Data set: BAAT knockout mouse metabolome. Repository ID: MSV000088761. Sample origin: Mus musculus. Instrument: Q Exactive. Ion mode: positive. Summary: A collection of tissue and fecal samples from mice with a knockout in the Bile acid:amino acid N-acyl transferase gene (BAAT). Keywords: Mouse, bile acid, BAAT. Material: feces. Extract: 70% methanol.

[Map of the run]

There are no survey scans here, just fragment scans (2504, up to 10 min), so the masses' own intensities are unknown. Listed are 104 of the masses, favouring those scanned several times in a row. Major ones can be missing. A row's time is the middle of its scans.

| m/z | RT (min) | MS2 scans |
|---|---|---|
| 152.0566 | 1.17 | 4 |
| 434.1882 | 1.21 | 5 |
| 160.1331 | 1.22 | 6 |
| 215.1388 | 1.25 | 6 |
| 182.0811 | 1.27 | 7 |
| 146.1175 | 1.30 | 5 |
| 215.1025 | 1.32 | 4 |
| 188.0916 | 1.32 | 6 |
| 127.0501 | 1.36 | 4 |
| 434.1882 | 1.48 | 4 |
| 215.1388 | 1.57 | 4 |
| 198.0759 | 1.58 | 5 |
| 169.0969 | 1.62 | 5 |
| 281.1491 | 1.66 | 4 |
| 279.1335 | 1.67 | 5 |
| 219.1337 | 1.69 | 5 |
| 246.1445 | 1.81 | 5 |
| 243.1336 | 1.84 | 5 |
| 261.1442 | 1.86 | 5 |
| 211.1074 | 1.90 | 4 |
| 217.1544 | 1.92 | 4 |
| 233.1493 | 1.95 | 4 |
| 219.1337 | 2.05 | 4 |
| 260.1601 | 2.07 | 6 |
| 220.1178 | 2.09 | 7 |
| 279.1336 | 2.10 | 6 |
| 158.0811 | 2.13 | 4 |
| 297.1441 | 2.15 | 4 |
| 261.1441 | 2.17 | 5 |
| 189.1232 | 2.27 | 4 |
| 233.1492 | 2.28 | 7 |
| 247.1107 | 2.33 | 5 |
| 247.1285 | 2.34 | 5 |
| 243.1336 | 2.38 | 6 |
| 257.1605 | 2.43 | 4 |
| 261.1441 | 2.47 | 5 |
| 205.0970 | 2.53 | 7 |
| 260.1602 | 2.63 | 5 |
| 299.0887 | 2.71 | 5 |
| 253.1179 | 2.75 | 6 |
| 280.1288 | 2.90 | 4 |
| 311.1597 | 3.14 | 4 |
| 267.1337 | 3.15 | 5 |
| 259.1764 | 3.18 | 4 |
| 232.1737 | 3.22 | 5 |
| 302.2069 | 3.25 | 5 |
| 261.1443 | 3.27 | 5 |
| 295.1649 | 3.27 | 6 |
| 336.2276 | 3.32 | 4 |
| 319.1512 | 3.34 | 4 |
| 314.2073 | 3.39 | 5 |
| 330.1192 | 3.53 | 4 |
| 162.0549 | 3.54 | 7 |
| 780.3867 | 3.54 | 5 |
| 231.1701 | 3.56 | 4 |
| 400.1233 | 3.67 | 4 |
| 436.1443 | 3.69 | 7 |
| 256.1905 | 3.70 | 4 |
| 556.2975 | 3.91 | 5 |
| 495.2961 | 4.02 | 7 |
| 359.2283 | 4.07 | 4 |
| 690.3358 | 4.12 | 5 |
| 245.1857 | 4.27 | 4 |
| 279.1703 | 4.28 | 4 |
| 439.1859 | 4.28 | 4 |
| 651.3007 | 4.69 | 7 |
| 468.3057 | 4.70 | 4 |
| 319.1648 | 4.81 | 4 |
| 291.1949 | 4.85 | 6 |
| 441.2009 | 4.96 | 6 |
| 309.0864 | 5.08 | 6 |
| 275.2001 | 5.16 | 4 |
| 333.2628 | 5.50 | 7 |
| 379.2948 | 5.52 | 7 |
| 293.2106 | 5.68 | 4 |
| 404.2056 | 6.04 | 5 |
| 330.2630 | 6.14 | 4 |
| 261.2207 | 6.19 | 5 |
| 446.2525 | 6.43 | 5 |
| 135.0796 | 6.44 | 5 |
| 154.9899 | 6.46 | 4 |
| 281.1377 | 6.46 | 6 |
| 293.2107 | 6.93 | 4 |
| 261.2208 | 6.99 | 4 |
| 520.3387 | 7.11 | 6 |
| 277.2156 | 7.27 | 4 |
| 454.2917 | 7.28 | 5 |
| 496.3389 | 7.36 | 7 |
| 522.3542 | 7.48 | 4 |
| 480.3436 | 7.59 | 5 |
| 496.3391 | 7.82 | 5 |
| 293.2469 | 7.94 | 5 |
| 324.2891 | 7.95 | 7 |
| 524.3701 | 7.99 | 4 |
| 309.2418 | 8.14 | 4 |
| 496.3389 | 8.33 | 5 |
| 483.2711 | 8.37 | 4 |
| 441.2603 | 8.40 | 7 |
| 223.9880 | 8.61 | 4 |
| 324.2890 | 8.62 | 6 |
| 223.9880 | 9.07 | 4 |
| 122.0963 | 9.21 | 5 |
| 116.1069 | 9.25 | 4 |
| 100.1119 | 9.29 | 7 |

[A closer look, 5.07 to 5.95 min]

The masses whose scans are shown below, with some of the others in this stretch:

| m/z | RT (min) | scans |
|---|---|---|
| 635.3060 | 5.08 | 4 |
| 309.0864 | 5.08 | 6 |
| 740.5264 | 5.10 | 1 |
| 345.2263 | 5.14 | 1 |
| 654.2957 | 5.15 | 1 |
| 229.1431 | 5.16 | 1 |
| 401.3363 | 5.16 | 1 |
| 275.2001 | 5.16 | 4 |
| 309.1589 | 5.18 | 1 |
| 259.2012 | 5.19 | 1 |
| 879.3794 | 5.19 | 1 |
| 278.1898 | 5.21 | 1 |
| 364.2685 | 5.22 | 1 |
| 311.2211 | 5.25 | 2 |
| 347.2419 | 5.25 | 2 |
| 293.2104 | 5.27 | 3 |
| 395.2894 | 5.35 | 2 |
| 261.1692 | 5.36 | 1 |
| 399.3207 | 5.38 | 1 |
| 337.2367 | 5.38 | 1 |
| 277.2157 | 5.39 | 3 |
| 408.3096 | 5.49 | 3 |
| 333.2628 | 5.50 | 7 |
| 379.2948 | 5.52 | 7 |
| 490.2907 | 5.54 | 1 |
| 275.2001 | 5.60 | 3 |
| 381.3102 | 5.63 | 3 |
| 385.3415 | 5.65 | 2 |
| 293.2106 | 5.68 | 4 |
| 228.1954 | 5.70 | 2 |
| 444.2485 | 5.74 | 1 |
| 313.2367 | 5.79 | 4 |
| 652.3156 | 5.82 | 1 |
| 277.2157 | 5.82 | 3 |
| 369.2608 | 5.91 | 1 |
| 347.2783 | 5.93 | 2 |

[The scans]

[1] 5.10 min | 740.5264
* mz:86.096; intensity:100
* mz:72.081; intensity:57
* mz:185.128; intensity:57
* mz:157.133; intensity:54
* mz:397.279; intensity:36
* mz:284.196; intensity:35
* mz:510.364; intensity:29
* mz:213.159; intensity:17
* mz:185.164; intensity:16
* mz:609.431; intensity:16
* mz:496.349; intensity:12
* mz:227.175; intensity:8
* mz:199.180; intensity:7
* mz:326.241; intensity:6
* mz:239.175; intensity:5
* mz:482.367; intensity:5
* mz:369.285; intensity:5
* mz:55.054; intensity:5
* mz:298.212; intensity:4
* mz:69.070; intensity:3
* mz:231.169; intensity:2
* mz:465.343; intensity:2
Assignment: Ion C37H70N7O8+, likely [M+H]+ of C37H69N7O8; structure open. Estimated probability 0.97. Class: Carboxylic acids and derivatives.
Assigned peaks: 55.054 C4H7+; 72.081 C4H10N+; 86.096 C5H12N+; 157.133 C8H17N2O+; 185.128 C9H17N2O2+; 185.164 C10H21N2O+; 199.180 C11H23N2O+; 213.159 C11H21N2O2+; 227.175 C12H23N2O2+; 239.175 C13H23N2O2+; 284.196 C14H26N3O3+; 369.285 C19H37N4O3+; 496.349 C25H46N5O5+; 510.364 C26H48N5O5+; 609.431 C31H57N6O6+ loss of C6H13NO2

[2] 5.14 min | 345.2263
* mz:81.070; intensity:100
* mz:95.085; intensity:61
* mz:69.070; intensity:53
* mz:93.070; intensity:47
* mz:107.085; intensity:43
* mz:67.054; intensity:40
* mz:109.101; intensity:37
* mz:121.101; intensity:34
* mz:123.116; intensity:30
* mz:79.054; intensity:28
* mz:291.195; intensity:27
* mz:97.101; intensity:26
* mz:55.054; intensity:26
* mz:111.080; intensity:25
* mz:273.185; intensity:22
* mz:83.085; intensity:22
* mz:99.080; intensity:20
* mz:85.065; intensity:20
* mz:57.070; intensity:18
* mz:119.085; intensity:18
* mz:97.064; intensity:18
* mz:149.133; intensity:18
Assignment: Ion C18H33O6+; neutral C18H32O6, RDBE 3; structure open.
Assigned peaks: 55.054 C4H7+; 57.070 C4H9+; 67.054 C5H7+; 69.070 C5H9+; 79.054 C6H7+; 81.070 C6H9+; 83.085 C6H11+; 85.065 C5H9O+; 93.070 C7H9+; 95.085 C7H11+; 97.064 C6H9O+; 97.101 C7H13+; 99.080 C6H11O+; 107.085 C8H11+; 109.101 C8H13+; 111.080 C7H11O+; 119.085 C9H11+; 121.101 C9H13+; 123.116 C9H15+; 149.133 C11H17+ loss of C7H16O6; 273.185 C18H25O2+; 291.195 C18H27O3+ loss of 3 H2O

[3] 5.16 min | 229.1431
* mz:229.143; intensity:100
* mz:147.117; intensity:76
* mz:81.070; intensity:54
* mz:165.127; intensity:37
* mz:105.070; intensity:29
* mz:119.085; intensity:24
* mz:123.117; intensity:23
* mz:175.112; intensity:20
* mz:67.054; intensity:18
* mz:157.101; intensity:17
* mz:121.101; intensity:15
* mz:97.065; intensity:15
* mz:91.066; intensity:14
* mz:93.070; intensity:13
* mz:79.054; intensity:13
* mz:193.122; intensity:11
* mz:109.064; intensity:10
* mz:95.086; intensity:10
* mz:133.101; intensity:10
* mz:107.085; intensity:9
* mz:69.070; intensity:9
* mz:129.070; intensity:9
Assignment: Tentative: FA 12:2;O2 (C12H20O4, [M+H]+).
Assigned peaks: 67.054 C5H7+ loss of C7H14O4; 69.070 C5H9+ loss of C7H12O4; 79.054 C6H7+ loss of C6H14O4; 81.070 C6H9+ loss of C6H12O4; 93.070 C7H9+ loss of C5H12O4; 95.086 C7H11+ loss of C5H10O4; 97.065 C6H9O+ loss of C6H12O3; 105.070 C8H9+; 107.085 C8H11+ loss of C4H10O4; 109.064 C7H9O+ loss of C5H12O3; 119.085 C9H11+; 121.101 C9H13+ loss of C3H8O4; 123.117 C9H15+ loss of C3H6O4; 129.070 C10H9+; 133.101 C10H13+; 147.117 C11H15+; 157.101 C12H13+; 165.127 C11H17O+ loss of CH2O2 + H2O; 175.112 C12H15O+ loss of 3 H2O; 193.122 C12H17O2+ loss of 2 H2O; 229.143 precursor

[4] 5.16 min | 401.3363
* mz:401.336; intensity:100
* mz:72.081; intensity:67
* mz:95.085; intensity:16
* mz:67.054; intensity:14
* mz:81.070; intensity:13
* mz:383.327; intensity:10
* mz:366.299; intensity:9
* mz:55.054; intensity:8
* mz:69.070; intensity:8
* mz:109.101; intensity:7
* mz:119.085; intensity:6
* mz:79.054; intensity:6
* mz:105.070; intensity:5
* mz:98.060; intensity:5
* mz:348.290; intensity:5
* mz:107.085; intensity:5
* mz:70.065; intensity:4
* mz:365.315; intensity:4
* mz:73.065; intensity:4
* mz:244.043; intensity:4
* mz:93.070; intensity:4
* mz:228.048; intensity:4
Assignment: Ion C22H45N2O4+, likely [M+H]+ of C22H44N2O4; structure open. Estimated probability 0.88.
Assigned peaks: 55.054 C4H7+; 67.054 C5H7+; 69.070 C5H9+; 70.065 C4H8N+; 72.081 C4H10N+; 73.065 C4H9O+; 79.054 C6H7+; 81.070 C6H9+; 93.070 C7H9+; 95.085 C7H11+; 98.060 C5H8NO+; 105.070 C8H9+; 107.085 C8H11+; 109.101 C8H13+; 119.085 C9H11+; 348.290 C22H38NO2+ loss of 2 H2O + NH3; 365.315 C22H41N2O2+ loss of 2 H2O; 366.299 C22H40NO3+ loss of H2O + NH3; 383.327 C22H43N2O3+ loss of H2O; 401.336 precursor

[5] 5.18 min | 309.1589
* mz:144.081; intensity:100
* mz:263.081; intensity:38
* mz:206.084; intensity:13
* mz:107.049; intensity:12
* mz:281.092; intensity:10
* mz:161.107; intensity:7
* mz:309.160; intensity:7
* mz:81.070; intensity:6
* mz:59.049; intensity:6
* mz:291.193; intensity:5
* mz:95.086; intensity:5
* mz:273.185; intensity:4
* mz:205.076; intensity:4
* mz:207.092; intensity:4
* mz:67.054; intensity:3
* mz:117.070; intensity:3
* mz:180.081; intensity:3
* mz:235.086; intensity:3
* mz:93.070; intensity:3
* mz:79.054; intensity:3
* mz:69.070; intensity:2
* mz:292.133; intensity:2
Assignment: Ion C19H21N2O2+, likely [M+H]+ of C19H20N2O2; structure open. Estimated probability 0.96. Class: Indoles and derivatives.
Assigned peaks: 59.049 C3H7O+; 81.070 C6H9+; 95.086 C7H11+; 107.049 C7H7O+; 144.081 C10H10N+ loss of C9H11NO2; 161.107 C10H13N2+ loss of C9H8O2; 206.084 C14H10N2+•; 309.160 precursor
Ranked candidates for C19H20N2O2 [M+H]+: 17% 3-(4-hydroxyphenyl)-N-[2-(1H-indol-3-yl)ethyl]propanamide, O=C(CCc1ccc(O)cc1)NCCc1c[nH]c2ccccc12 (in silico); 83% other

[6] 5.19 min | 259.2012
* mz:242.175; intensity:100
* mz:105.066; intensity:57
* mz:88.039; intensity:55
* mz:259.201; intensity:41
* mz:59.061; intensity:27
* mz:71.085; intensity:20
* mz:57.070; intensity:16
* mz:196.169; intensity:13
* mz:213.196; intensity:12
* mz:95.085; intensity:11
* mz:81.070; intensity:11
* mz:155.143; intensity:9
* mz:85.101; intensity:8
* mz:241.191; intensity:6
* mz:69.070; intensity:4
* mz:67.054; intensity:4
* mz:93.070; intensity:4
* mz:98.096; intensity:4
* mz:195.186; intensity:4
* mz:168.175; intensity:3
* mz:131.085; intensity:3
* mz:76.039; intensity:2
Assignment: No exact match. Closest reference: Asn-C10:0, CCCCCCCCCC(=O)NC(CC(N)=O)C(=O)O ([M+H]+ 287.1965), shifted by -27.9949 (-CO). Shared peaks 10, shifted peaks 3. That gives C13H26N2O3 ([M+H]+). The scaffold is a hypothesis.
Assigned peaks: 57.070 C4H9+; 59.061 C2H7N2+; 67.054 C5H7+ loss of C8H20N2O3; 69.070 C5H9+ loss of C8H18N2O3; 71.085 C5H11+ loss of C8H16N2O3; 81.070 C6H9+ loss of C7H18N2O3; 85.101 C6H13+ loss of C7H14N2O3; 88.039 C3H6NO2+ loss of C10H21NO; 95.085 C7H11+ loss of C6H16N2O3; 105.066 C3H9N2O2+ loss of C10H18O; 155.143 C10H19O+ loss of C3H8N2O2; 242.175 C13H24NO3+ loss of NH3; 259.201 precursor

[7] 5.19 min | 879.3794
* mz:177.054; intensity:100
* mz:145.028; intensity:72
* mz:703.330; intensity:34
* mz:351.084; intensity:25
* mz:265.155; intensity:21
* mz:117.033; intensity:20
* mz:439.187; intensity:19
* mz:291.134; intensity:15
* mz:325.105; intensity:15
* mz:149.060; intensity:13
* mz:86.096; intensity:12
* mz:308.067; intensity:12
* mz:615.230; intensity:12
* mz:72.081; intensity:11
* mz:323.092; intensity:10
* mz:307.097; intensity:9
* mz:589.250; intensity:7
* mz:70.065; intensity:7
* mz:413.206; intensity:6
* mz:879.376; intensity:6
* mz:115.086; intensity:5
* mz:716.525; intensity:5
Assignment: Ion C48H55N4O12+, likely [M+H]+ of C48H54N4O12; structure open. Estimated probability 0.95.
Assigned peaks: 70.065 C4H8N+; 72.081 C4H10N+; 86.096 C5H12N+; 115.086 C5H11N2O+; 117.033 C8H5O+; 145.028 C9H5O2+; 149.060 C9H9O2+; 177.054 C10H9O3+; 265.155 C14H21N2O3+; 291.134 C15H19N2O4+; 308.067 C16H10N3O4+; 325.105 C17H15N3O4+•; 351.084 C18H13N3O5+•; 413.206 C23H29N2O5+; 439.187 C24H27N2O6+; 589.250 C28H37N4O10+; 615.230 C29H35N4O11+; 879.376 precursor
Ranked candidates for C48H54N4O12 [M+H]+: 14% COc1cc(C=CC(=O)NCCCCNC(=O)C=Cc2cc(OC)c3c(c2)C(C(=O)NCCCCNC(=O)C=Cc2ccc(O)c(OC)c2)C(c2ccc(O)c(OC)c2)O3)ccc1O (in silico); 86% other

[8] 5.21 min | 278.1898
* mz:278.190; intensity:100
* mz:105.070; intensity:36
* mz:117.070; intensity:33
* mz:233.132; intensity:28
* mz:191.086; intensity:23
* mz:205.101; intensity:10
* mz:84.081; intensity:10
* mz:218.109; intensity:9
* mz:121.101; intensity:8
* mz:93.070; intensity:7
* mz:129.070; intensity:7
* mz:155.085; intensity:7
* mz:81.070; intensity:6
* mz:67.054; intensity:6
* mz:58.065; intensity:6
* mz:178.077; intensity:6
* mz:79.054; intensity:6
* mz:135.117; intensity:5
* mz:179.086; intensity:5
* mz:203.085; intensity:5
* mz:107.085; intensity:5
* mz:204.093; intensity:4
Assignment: Level 3: C20H23N | [M+H]+ | Amitriptyline or isomer | CN(C)CCC=C1c2ccccc2CCc2ccccc21. Class: Benzenoids > Dibenzocycloheptenes.
Assigned peaks: 58.065 C3H8N+; 84.081 C5H10N+ loss of C15H14; 105.070 C8H9+ loss of C12H15N; 117.070 C9H9+ loss of C11H15N; 129.070 C10H9+ loss of C10H15N; 155.085 C12H11+ loss of C8H13N; 178.077 C14H10+•; 179.086 C14H11+ loss of C6H13N; 191.086 C15H11+ loss of C5H13N; 204.093 C16H12+•; 205.101 C16H13+ loss of C4H11N; 218.109 C17H14+•; 233.132 C18H17+ loss of C2H7N; 278.190 precursor

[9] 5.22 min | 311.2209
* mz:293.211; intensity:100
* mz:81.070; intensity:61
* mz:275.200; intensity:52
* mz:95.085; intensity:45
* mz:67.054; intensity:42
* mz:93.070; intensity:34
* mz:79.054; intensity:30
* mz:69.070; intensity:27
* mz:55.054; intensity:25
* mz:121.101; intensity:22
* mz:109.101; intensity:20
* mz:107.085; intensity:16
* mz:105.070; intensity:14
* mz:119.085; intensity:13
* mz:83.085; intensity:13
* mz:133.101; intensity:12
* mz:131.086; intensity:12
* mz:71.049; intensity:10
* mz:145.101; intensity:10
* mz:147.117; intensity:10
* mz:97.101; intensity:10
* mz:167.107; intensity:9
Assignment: Ion formula C18H31O4+; adduct and structure open. Estimated probability 1.00.
Assigned peaks: 55.054 C4H7+; 67.054 C5H7+; 69.070 C5H9+; 71.049 C4H7O+; 79.054 C6H7+; 81.070 C6H9+; 83.085 C6H11+; 93.070 C7H9+; 95.085 C7H11+; 97.101 C7H13+; 105.070 C8H9+; 107.085 C8H11+; 109.101 C8H13+; 119.085 C9H11+ loss of C9H20O4; 121.101 C9H13+ loss of C9H18O4; 131.086 C10H11+; 133.101 C10H13+ loss of C8H18O4; 145.101 C11H13+; 147.117 C11H15+ loss of C7H16O4; 167.107 C10H15O2+ loss of C8H16O2; 275.200 C18H27O2+ loss of 2 H2O; 293.211 C18H29O3+ loss of H2O

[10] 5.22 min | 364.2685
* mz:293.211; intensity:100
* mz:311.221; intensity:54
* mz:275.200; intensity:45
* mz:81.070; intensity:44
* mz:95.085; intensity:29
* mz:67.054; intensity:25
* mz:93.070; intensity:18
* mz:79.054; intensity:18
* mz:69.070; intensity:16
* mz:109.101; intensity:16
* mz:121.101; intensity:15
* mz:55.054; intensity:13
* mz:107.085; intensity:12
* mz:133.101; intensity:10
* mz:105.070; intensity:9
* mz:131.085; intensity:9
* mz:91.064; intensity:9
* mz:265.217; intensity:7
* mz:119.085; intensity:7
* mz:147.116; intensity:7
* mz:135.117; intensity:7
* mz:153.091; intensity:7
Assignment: Ion C18H38NO6+, likely [M+NH4]+ of C18H34O6; structure open. Estimated probability 1.00. Class: Fatty Acyls.
Assigned peaks: 55.054 C4H7+; 67.054 C5H7+; 69.070 C5H9+; 79.054 C6H7+; 81.070 C6H9+; 93.070 C7H9+; 95.085 C7H11+; 105.070 C8H9+; 107.085 C8H11+; 109.101 C8H13+; 119.085 C9H11+; 121.101 C9H13+; 131.085 C10H11+; 133.101 C10H13+; 135.117 C10H15+; 147.116 C11H15+; 153.091 C9H13O2+; 275.200 C18H27O2+; 293.211 C18H29O3+; 311.221 C18H31O4+ loss of 2 H2O + NH3
Ranked candidates for C18H34O6 [M+NH4]+: 46% Phloionic acid, O=C(O)CCCCCCCC(O)C(O)CCCCCCCC(=O)O; 54% other

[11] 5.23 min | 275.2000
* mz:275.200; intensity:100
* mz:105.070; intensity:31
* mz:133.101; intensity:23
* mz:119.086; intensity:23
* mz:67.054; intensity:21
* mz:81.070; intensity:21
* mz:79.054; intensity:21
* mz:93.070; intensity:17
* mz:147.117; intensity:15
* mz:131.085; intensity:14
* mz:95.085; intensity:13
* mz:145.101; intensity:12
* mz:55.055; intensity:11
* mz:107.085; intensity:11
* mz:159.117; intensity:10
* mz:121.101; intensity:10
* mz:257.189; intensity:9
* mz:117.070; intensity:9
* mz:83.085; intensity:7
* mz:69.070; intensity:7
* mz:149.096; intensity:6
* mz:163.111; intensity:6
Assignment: Ion formula C18H27O2+; adduct and structure open. Estimated probability 1.00. Class: Fatty Acyls. Possibly formed in the source.
Assigned peaks: 55.055 C4H7+; 67.054 C5H7+; 69.070 C5H9+; 79.054 C6H7+ loss of C12H20O2; 81.070 C6H9+ loss of C12H18O2; 83.085 C6H11+ loss of C12H16O2; 93.070 C7H9+ loss of C11H18O2; 95.085 C7H11+ loss of C11H16O2; 105.070 C8H9+ loss of C10H18O2; 107.085 C8H11+ loss of C10H16O2; 117.070 C9H9+ loss of C9H18O2; 119.086 C9H11+ loss of C9H16O2; 121.101 C9H13+ loss of C9H14O2; 131.085 C10H11+ loss of C8H16O2; 133.101 C10H13+ loss of C8H14O2; 145.101 C11H13+ loss of C7H14O2; 147.117 C11H15+ loss of C7H12O2; 149.096 C10H13O+ loss of C8H14O; 159.117 C12H15+ loss of C6H12O2; 163.111 C11H15O+ loss of C7H12O; 257.189 C18H25O+ loss of H2O; 275.200 precursor

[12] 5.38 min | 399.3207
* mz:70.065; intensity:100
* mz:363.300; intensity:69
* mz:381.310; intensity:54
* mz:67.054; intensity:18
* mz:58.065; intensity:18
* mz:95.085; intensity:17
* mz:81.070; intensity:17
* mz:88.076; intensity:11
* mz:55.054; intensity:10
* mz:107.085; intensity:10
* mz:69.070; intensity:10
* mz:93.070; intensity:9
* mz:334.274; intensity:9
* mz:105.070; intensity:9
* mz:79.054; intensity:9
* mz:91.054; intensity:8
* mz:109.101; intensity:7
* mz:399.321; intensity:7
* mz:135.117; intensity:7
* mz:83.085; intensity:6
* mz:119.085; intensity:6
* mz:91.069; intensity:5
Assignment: Ion C22H43N2O4+, likely [M+H]+ of C22H42N2O4; structure open. Estimated probability 0.91.
Assigned peaks: 55.054 C4H7+; 58.065 C3H8N+; 67.054 C5H7+; 69.070 C5H9+; 70.065 C4H8N+; 79.054 C6H7+; 81.070 C6H9+; 83.085 C6H11+; 88.076 C4H10NO+; 91.054 C7H7+; 93.070 C7H9+; 95.085 C7H11+; 105.070 C8H9+; 107.085 C8H11+; 109.101 C8H13+; 119.085 C9H11+; 135.117 C10H15+; 334.274 C21H36NO2+; 363.300 C22H39N2O2+ loss of 2 H2O; 381.310 C22H41N2O3+ loss of H2O; 399.321 precursor

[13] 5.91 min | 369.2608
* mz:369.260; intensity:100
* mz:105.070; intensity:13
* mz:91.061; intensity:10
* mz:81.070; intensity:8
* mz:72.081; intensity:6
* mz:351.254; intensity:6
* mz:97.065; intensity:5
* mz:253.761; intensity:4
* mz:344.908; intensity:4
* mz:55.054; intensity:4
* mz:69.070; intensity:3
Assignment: Ion C19H38NaO5+, likely [M+Na]+ of C19H38O5; structure open. Estimated probability 0.92. Class: Fatty Acyls. This ion alone may not settle the call.
Assigned peaks: 55.054 C4H7+; 69.070 C5H9+; 81.070 C6H9+; 97.065 C6H9O+; 105.070 C8H9+; 369.260 precursor

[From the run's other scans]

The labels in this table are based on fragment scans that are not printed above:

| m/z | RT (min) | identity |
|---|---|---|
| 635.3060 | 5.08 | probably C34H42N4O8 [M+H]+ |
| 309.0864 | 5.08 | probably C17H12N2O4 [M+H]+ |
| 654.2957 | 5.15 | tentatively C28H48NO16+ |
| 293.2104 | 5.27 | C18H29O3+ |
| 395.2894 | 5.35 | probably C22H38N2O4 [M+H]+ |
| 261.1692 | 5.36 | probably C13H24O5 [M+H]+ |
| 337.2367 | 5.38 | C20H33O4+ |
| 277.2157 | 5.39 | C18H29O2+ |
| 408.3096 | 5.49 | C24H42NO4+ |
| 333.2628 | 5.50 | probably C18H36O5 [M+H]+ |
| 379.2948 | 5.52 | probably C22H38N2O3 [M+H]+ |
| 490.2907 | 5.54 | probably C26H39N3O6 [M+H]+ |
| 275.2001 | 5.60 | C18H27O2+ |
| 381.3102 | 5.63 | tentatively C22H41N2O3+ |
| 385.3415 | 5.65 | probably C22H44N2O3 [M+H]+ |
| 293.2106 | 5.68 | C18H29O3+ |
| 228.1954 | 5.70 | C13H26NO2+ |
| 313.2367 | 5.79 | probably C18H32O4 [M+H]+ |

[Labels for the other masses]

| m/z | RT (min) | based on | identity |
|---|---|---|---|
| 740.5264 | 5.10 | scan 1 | probably C37H69N7O8 [M+H]+ |
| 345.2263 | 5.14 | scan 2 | C18H33O6+ |
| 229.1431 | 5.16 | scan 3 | tentatively FA 12:2;O2 or an isomer, C12H20O4 [M+H]+ |
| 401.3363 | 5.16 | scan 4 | probably C22H44N2O4 [M+H]+ |
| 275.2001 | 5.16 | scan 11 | C18H27O2+ |
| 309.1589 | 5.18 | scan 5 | probably C19H20N2O2 [M+H]+ |
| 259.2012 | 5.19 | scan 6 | probably C13H26N2O3 [M+H]+ |
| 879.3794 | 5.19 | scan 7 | probably C48H54N4O12 [M+H]+ |
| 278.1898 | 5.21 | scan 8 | tentatively Amitriptyline or an isomer, C20H23N [M+H]+ |
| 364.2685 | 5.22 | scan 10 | probably C18H34O6 [M+NH4]+ |
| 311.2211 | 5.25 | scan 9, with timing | probably [M+H-2H2O]+ of the molecule that gives 364.2685 (C18H34O6) |
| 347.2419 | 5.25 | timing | probably [M+H]+ of the molecule that gives 364.2685 (C18H34O6) |
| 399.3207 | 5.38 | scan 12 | probably C22H42N2O4 [M+H]+ |
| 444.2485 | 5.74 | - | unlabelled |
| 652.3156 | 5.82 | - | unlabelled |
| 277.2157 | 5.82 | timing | probably [M+H-2H2O]+ of the molecule that gives 313.2367 (C18H32O4) |
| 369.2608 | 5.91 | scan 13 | probably C19H38O5 [M+Na]+ |
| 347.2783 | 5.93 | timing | probably [M+H]+ of the molecule that gives 369.2608 (C19H38O5) |

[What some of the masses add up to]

- At 5.22 min, 3 masses probably come from one molecule, C18H34O6: 364.2685 [M+NH4]+, 347.2419 [M+H]+ and 311.2211 [M+H-2H2O]+.
- At 5.79 min, 2 masses probably come from one molecule, C18H32O4: 313.2367 [M+H]+ and 277.2157 [M+H-2H2O]+.
- At 5.91 min, 2 masses probably come from one molecule, C19H38O5: 369.2608 [M+Na]+ and 347.2783 [M+H]+.